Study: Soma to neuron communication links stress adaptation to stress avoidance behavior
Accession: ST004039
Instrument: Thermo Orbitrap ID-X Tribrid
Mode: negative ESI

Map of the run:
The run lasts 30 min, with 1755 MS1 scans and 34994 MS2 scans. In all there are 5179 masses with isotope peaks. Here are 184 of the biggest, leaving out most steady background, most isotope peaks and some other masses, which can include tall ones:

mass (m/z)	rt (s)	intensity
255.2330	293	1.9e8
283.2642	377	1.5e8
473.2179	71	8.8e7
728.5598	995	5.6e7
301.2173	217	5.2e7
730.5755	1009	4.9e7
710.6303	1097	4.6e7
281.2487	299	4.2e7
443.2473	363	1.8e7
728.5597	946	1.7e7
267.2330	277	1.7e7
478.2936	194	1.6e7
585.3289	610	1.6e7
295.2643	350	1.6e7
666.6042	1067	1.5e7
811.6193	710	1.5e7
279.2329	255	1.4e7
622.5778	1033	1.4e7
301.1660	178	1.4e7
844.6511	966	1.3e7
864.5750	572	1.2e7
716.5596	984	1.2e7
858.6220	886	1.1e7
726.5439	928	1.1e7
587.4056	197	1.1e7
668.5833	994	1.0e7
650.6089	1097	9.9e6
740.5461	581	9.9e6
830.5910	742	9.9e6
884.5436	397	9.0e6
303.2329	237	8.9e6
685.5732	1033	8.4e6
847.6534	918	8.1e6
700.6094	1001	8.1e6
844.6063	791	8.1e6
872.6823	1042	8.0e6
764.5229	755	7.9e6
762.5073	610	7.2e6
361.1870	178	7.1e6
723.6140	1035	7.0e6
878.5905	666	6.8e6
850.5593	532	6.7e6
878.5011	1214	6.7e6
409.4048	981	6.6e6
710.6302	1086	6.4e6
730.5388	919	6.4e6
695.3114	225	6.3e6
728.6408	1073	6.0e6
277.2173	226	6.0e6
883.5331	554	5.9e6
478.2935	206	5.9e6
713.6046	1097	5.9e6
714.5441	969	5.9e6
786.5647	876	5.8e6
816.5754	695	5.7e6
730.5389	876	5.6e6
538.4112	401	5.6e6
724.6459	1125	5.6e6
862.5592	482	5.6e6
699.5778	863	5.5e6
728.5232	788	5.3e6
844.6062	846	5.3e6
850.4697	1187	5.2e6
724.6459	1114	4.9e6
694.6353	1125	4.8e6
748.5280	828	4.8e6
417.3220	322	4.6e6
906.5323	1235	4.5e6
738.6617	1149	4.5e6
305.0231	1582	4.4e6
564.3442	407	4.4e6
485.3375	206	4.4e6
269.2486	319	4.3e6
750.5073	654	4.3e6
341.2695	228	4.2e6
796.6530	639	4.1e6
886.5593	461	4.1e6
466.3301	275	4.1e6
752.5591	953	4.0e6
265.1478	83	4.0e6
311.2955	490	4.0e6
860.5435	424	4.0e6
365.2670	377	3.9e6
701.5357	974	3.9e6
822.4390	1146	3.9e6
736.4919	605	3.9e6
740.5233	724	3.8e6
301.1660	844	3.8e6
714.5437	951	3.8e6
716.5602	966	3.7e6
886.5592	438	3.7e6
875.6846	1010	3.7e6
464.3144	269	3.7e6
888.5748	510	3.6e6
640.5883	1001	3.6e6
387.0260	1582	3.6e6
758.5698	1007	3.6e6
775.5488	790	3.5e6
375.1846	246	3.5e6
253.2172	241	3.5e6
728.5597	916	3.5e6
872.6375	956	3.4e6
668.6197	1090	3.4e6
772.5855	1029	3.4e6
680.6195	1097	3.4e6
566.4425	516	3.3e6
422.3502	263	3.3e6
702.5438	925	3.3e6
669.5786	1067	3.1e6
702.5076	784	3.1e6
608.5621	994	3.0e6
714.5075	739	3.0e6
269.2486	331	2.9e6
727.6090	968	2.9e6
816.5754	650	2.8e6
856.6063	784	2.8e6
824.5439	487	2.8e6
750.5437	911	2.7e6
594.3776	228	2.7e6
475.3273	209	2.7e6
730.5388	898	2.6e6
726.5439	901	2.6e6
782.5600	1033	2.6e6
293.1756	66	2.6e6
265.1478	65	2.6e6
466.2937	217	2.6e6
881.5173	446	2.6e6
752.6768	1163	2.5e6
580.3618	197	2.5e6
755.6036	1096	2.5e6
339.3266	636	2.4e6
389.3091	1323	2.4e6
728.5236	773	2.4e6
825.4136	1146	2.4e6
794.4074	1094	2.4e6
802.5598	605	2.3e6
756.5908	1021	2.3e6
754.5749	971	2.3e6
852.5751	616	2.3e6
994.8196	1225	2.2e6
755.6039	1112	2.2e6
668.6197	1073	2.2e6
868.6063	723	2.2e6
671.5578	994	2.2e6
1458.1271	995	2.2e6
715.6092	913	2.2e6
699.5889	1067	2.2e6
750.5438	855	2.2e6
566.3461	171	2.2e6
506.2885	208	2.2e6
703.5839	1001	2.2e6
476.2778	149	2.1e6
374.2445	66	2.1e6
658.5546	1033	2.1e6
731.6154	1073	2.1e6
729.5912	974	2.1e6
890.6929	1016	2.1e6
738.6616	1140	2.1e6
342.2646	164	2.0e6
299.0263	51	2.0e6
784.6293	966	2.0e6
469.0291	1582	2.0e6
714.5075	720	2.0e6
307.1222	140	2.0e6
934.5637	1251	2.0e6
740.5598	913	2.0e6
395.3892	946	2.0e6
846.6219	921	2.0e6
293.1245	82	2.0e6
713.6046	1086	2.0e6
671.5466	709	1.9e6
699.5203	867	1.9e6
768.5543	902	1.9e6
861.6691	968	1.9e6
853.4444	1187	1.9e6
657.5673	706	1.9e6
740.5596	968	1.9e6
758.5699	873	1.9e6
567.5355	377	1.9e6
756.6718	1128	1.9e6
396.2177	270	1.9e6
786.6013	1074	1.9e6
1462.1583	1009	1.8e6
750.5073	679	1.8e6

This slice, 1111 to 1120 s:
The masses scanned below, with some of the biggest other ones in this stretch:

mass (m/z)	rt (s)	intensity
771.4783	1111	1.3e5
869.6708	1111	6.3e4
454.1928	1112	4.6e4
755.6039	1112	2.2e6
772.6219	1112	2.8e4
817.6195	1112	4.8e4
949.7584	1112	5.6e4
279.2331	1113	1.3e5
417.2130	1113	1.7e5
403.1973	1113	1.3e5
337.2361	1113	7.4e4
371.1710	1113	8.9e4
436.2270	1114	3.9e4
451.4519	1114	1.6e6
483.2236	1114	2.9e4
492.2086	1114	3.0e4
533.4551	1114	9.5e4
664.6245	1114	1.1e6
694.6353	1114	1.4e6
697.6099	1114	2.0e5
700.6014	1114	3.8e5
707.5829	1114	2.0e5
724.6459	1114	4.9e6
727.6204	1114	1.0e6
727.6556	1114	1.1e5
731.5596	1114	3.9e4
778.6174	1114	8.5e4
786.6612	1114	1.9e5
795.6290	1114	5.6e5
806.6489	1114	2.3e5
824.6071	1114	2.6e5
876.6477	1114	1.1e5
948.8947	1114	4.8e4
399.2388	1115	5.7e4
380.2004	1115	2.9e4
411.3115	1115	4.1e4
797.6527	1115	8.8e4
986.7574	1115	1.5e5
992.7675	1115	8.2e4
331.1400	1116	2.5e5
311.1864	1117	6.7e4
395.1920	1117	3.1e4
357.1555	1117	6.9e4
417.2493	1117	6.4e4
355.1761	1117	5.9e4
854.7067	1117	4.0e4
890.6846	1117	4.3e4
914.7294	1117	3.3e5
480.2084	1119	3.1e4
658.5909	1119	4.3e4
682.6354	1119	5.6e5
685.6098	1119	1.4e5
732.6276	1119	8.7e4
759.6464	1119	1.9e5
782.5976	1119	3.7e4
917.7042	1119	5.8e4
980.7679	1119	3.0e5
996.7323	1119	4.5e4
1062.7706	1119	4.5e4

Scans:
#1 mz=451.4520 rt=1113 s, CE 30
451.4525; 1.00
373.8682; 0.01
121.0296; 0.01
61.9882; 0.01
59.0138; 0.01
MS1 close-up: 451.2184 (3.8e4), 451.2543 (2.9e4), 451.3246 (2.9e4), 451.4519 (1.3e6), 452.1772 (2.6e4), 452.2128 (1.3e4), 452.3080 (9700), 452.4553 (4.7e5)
Ion formula C30H59O2-; adduct and structure open.

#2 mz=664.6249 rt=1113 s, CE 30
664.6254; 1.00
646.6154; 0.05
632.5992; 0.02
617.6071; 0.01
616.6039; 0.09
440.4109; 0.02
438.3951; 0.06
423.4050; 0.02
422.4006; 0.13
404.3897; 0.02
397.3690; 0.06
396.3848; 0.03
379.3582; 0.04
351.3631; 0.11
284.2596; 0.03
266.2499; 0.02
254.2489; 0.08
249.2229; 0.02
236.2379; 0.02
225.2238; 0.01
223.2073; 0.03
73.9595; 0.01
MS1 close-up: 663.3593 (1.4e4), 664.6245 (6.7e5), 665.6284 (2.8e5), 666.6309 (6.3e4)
Ion formula C42H82NO4-; adduct and structure open.
Annotated peaks: 664.6254: C42H82NO4- precursor; 646.6154: C42H80NO3- loss of H2O; 632.5992: C41H78NO3- loss of CH4O; 616.6039: C41H78NO2- loss of CH4O2; 440.4109: C27H54NO3-; 438.3951: C27H52NO3-; 422.4006: C27H52NO2-; 404.3897: C27H50NO-; 397.3690: C25H49O3-; 396.3848: C25H50NO2-; 379.3582: C25H47O2-; 351.3631: C24H47O-; 284.2596: C17H34NO2-; 266.2499: C17H32NO-; 254.2489: C16H32NO-; 249.2229: C17H29O-; 236.2379: C16H30N-; 223.2073: C15H27O-

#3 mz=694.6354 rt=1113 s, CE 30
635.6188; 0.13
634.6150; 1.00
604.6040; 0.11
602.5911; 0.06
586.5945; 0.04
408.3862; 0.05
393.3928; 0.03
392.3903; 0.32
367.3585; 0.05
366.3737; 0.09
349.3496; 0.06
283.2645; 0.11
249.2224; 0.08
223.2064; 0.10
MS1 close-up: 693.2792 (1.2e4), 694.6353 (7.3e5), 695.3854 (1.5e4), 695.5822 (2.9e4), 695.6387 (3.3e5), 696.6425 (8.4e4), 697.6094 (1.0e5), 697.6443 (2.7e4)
C43H84NO5-; most likely C41H81NO3 as [M+CH3COO]-. No structure assigned.
Annotated peaks: 634.6150: C41H80NO3- loss of C2H4O2; 604.6040: C40H78NO2- loss of C3H6O3; 586.5945: C40H76NO-; 392.3903: C26H50NO-; 367.3585: C24H47O2-; 366.3737: C24H48NO-; 283.2645: C18H35O2-; 249.2224: C17H29O-; 223.2064: C15H27O-

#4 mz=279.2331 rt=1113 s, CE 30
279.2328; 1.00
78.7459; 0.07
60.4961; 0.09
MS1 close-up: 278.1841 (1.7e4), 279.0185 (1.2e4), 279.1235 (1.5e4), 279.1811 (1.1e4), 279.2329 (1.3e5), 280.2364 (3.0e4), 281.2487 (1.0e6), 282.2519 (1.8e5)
Tentative composition C18H31O2-. May be an in-source fragment.

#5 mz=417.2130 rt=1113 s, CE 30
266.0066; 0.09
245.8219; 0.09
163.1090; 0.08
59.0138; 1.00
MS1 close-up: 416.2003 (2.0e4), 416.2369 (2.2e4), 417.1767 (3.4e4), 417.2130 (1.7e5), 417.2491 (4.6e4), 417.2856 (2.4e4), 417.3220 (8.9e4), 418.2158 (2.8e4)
Ion formula C20H33O9-; adduct and structure open. A better scan would help confirm this. The spectrum may be mixed.
Annotated peaks: 59.0138: C2H3O2-

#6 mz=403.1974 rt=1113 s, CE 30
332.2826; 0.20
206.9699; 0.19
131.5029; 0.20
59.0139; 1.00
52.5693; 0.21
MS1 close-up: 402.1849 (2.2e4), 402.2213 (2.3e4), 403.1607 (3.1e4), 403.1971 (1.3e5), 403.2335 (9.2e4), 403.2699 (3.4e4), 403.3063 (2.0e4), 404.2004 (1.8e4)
Ion formula C19H31O9-; adduct and structure open. A better scan would help confirm this. The spectrum may be mixed.
Annotated peaks: 59.0139: C2H3O2-

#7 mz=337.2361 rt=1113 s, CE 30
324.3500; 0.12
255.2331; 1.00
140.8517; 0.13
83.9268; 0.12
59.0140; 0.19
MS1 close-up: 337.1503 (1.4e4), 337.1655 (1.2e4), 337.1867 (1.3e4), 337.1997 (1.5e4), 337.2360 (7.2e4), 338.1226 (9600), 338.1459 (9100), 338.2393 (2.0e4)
Tentative composition C18H34NaO4-. This ion alone may not settle the call.
Annotated peaks: 255.2331: C16H31O2- loss of C2H3NaO2; 59.0140: C2H3O2-

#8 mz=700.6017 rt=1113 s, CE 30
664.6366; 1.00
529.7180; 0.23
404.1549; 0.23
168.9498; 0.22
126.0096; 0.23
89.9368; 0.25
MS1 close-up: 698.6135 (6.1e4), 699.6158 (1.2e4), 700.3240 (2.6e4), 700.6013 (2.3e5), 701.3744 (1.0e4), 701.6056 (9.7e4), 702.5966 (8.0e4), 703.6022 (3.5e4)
Comes out with scan 2, and together they fit one molecule, C42H83NO4, as [M-H]- there and [M+Cl]- here. So this ion is probably C42H83ClNO4-.

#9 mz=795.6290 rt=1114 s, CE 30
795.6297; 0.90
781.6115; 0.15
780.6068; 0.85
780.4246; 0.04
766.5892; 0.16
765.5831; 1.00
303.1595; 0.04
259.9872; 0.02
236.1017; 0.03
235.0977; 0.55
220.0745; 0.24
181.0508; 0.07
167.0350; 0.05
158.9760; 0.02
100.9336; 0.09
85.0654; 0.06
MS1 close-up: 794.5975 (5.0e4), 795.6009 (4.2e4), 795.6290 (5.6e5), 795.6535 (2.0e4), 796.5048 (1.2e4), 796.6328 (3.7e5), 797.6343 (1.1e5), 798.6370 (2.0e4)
C54H83O4-; most likely C54H84O4 as [M-H]-. No structure assigned.
Candidates for C54H84O4 [M-H]-, with the chance of each: ubiquinol-9, COc1c(O)c(C)c(CC=C(C)CCC=C(C)CCC=C(C)CCC=C(C)CCC=C(C)CCC=C(C)CCC=C(C)CCC=C(C)CCC=C(C)C)c(O)c1OC, p=0.46; other, p=0.54
Annotated peaks: 795.6297: C54H83O4- precursor; 780.6068: C53H80O4-•; 765.5831: C52H77O4- loss of C2H6; 235.0977: C13H15O4-; 220.0745: C12H12O4-•; 181.0508: C9H9O4-; 167.0350: C8H7O4-; 85.0654: C5H9O-

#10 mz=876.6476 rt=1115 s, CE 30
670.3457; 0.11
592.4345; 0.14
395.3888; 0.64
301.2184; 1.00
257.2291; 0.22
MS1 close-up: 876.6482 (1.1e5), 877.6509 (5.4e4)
C51H91NO8P-; most likely C51H92NO8P as [M-H]-. No structure assigned. Class: Glycerophospholipids.
Annotated peaks: 592.4345: C31H63NO7P-; 395.3888: C26H51O2-; 301.2184: C20H29O2-

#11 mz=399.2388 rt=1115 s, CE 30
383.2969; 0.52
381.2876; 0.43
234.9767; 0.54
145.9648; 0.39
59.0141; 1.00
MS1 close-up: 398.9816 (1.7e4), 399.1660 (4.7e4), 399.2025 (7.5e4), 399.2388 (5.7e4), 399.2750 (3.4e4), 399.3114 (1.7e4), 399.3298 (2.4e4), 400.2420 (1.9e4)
Tentative composition C21H35O7-. A better scan would help confirm this. Much of the strong signal is not assigned to this ion. The spectrum may be mixed.

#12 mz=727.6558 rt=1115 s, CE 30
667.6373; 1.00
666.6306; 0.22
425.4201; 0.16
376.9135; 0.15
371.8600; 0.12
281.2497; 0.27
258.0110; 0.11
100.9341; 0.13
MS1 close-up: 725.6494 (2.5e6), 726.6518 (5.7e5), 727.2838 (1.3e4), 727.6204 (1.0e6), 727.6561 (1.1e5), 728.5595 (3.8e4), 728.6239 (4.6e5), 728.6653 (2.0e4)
Ranked ion formulas (unconfirmed): C43H87N2O6- 0.22. The spectrum may be mixed.

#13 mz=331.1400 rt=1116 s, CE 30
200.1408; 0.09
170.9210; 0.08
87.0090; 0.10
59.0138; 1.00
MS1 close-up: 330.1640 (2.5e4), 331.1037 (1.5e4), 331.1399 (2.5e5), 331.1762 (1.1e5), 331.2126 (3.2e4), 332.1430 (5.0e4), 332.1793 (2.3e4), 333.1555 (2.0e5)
Ion formula C15H23O8-; adduct and structure open.
Annotated peaks: 87.0090: C3H3O3-; 59.0138: C2H3O2-

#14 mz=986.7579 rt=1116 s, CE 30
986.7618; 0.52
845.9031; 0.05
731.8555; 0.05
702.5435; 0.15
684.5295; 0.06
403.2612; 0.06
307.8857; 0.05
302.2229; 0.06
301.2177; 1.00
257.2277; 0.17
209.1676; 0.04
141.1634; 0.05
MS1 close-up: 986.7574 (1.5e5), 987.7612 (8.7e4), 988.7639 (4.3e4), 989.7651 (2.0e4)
[M-H]- of C59H106NO8P; a weak lead is CCC=CCC=CCC=CCC=CCC=CCCCC(=O)OC(COC=CCCCCCCCCCCCCCCCC)COP(=O)(O)OCCNC(=O)CCCCCCCCCCCCCCC or something close to it.
Candidates for C59H106NO8P [M-H]-, with the chance of each: CCC=CCC=CCC=CCC=CCC=CCCCC(=O)OC(COC=CCCCCCCCCCCCCCCCC)COP(=O)(O)OCCNC(=O)CCCCCCCCCCCCCCC, p=0.12; CCC=CCC=CCC=CCC=CCC=CCCCC(=O)OC(COC=CCCCCCCCCCCCCCC)COP(=O)(O)OCCNC(=O)CCCCCCCCCCCCCCCCC, p=0.06; other, p=0.82
Annotated peaks: 986.7618: C59H105NO8P- precursor; 702.5435: C39H77NO7P-; 403.2612: C21H40O5P-; 301.2177: C20H29O2-; 257.2277: C19H29-

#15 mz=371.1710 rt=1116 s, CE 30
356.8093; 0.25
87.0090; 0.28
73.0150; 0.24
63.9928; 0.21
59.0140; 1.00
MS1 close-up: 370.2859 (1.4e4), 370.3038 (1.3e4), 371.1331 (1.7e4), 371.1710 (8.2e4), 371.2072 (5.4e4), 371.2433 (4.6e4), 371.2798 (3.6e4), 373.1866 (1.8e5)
Tentative composition C18H27O8-. The spectrum may be mixed.
Annotated peaks: 87.0090: C3H3O3-; 59.0140: C2H3O2-

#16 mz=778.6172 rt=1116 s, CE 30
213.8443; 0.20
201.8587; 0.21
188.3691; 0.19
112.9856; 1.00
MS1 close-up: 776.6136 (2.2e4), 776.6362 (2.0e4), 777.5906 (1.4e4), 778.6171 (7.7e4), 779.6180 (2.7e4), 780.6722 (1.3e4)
Elutes with scan 2, and the two masses fit one molecule, C42H83NO4, as [M-H]- there and [M+CF3COO]- here. The ion is then C44H83F3NO6-.
Annotated peaks: 112.9856: C2F3O2-

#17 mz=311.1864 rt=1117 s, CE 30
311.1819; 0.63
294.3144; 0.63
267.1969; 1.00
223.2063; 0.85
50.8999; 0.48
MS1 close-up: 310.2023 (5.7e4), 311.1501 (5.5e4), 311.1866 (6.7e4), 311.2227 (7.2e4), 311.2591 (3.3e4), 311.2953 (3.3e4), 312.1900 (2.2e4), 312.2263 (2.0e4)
C17H27O5-; most likely C17H28O5 as [M-H]-. No structure assigned. The spectrum may be mixed.
Candidates for C17H28O5 [M-H]-, with the chance of each: COC(C)(C)CCCC(C)CC=C(C(=O)O)C(C)=CC(=O)O, p=0.35; other, p=0.65
Annotated peaks: 267.1969: C16H27O3- loss of CO2; 223.2063: C15H27O- loss of C2O4

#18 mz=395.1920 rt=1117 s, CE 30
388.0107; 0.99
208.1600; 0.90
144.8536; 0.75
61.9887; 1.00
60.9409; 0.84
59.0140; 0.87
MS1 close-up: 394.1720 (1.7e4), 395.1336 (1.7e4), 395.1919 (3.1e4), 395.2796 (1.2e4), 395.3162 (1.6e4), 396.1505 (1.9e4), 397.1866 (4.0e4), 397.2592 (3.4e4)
Tentative composition C17H31O10-. This ion alone may not settle the call. Much of the strong signal is not assigned to this ion. The spectrum may be mixed.

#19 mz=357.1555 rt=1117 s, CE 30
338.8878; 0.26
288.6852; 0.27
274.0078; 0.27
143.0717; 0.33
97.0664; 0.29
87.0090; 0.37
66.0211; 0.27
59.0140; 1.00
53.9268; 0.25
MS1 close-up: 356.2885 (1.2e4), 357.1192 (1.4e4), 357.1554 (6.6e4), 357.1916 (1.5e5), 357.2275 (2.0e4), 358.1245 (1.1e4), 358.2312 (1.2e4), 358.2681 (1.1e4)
Ion formula C17H25O8-; adduct and structure open.
Annotated peaks: 143.0717: C7H11O3-; 97.0664: C6H9O-; 87.0090: C3H3O3-; 59.0140: C2H3O2-

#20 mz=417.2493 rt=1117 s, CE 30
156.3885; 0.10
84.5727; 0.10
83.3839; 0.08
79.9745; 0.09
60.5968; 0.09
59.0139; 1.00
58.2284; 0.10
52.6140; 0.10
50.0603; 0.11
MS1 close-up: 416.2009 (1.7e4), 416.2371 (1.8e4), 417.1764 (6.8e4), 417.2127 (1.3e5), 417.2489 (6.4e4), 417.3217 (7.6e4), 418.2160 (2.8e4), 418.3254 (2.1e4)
Ion formula C21H37O8-; adduct and structure open. The spectrum may be mixed.
Annotated peaks: 59.0139: C2H3O2-

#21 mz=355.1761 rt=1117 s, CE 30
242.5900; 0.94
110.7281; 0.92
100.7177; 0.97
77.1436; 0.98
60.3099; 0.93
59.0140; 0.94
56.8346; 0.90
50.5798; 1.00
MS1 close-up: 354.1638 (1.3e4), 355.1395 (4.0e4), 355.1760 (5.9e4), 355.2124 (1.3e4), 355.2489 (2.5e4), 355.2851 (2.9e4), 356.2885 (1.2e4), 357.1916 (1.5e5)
Ion formula C18H27O7-; adduct and structure open. This ion alone may not settle the call. Much of the strong signal is not assigned to this ion. The spectrum may be mixed.

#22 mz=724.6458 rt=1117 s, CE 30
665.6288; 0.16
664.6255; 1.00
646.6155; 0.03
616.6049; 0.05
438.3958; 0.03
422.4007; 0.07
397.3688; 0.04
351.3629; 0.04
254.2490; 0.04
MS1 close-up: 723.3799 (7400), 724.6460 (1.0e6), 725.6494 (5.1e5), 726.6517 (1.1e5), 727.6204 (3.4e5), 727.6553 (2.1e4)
C44H86NO6-; most likely C42H83NO4 as [M+CH3COO]-. No structure assigned.
Annotated peaks: 664.6255: C42H82NO4- loss of C2H4O2; 616.6049: C41H78NO2-; 422.4007: C27H52NO2-

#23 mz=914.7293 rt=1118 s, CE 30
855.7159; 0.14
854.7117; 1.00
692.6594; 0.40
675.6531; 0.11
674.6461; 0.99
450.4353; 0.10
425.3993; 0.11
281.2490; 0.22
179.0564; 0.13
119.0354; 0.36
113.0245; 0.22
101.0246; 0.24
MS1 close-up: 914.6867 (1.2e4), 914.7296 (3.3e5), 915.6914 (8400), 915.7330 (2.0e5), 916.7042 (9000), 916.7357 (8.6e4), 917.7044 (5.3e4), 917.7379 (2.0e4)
[M+CH3COO]- of C50H97NO9. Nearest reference: HexCer 44:1;O3; the fit is partial.
Annotated peaks: 854.7117: C50H96NO9- loss of C2H4O2; 179.0564: C6H11O6-; 119.0354: C4H7O4-; 113.0245: C5H5O3-; 101.0246: C4H5O3-

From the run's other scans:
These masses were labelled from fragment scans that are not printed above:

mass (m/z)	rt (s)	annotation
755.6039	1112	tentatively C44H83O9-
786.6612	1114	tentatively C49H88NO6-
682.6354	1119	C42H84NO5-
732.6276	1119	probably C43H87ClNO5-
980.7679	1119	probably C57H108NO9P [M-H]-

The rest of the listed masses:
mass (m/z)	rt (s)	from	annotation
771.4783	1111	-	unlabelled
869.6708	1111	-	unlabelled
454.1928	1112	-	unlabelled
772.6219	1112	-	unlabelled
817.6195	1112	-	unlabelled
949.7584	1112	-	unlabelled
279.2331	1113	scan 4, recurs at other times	tentatively C18H31O2- (perhaps background, or a peak's tail)
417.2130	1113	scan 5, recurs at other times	probably C20H33O9- (the spectrum may be mixed) (perhaps background, or a peak's tail)
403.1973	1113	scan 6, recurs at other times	probably C19H31O9- (the spectrum may be mixed) (perhaps background, or a peak's tail)
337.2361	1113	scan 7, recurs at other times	tentatively C18H34NaO4- (perhaps background, or a peak's tail)
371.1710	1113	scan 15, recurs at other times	tentatively C18H27O8- (the spectrum may be mixed) (perhaps background, or a peak's tail)
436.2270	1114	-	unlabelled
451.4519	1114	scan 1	probably C30H59O2-
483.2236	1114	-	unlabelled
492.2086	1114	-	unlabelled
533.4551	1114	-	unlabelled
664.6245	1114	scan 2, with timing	probably [M-H]- of the molecule that gives 724.6459 (C42H83NO4)
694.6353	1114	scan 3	probably C41H81NO3 [M+CH3COO]-
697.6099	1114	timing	probably [M+NO3]- of the molecule that gives 694.6353 (C41H81NO3)
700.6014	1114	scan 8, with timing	probably [M+Cl]- of the molecule that gives 724.6459 (C42H83NO4)
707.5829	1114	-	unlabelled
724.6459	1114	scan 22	probably C42H83NO4 [M+CH3COO]-
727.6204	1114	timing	probably [M+NO3]- of the molecule that gives 724.6459 (C42H83NO4)
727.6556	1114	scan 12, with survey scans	probably an isotope peak of 724.6459
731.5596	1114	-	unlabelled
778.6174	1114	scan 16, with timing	probably [M+CF3COO]- of the molecule that gives 724.6459 (C42H83NO4)
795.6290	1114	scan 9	probably C54H84O4 [M-H]-
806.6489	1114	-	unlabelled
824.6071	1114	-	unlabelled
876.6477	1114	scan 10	probably C51H92NO8P [M-H]-
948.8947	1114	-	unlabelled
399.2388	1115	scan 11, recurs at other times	tentatively C21H35O7- (the spectrum may be mixed) (perhaps background, or a peak's tail)
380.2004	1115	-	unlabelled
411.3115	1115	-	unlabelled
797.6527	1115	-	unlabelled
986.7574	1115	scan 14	tentatively CCC=CCC=CCC=CCC=CCC=CCCCC(=O)OC(COC=CCCCCCCCCCCCCCCCC)COP(=O)(O)OCCNC(=O)CCCCCCCCCCCCCCC or an isomer, C59H106NO8P [M-H]-
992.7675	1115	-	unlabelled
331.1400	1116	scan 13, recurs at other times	C15H23O8- (perhaps background, or a peak's tail)
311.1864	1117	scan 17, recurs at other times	probably C17H28O5 [M-H]- (the spectrum may be mixed) (perhaps background, or a peak's tail)
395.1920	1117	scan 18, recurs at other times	tentatively C17H31O10- (the spectrum may be mixed) (perhaps background, or a peak's tail)
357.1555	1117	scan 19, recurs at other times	C17H25O8- (perhaps background, or a peak's tail)
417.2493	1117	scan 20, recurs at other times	C21H37O8- (the spectrum may be mixed) (perhaps background, or a peak's tail)
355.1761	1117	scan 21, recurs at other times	probably C18H27O7- (the spectrum may be mixed) (perhaps background, or a peak's tail)
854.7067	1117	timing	probably [M-H]- of the molecule that gives 914.7294 (tentatively HexCer 44:1;O3 or an isomer)
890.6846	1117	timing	probably [M+Cl]- of the molecule that gives 914.7294 (tentatively HexCer 44:1;O3 or an isomer)
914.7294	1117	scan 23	tentatively HexCer 44:1;O3 or an isomer, C50H97NO9 [M+CH3COO]-
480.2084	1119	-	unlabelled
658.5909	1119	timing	probably [M+Cl]- of the molecule that gives 682.6354 (C40H81NO3)
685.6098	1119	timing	probably [M+NO3]- of the molecule that gives 682.6354 (C40H81NO3)
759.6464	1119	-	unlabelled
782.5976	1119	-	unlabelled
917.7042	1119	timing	probably [M+NO3]- of the molecule that gives 914.7294 (tentatively HexCer 44:1;O3 or an isomer)
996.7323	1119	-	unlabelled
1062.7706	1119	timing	probably [M-H+CH3COONa]- of the molecule that gives 980.7679 (C57H108NO9P)

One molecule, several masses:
- At 1114 s, 5 masses probably come from one molecule, C42H83NO4: 724.6459 [M+CH3COO]-, 664.6245 [M-H]-, 700.6014 [M+Cl]-, 727.6204 [M+NO3]- and 778.6174 [M+CF3COO]-.
- At 1114 s, 2 masses probably come from one molecule, C41H81NO3: 694.6353 [M+CH3COO]- and 697.6099 [M+NO3]-.
- At 1117 s, 4 masses probably come from one molecule, tentatively HexCer 44:1;O3 or an isomer (C50H97NO9): 914.7294 [M+CH3COO]-, 854.7067 [M-H]-, 890.6846 [M+Cl]- and 917.7042 [M+NO3]-.
- At 1119 s, 2 masses probably come from one molecule, C57H108NO9P: 980.7679 [M-H]- and 1062.7706 [M-H+CH3COONa]-.
- At 1119 s, 3 masses probably come from one molecule, C40H81NO3: 682.6354 [M+CH3COO]-, 658.5909 [M+Cl]- and 685.6098 [M+NO3]-.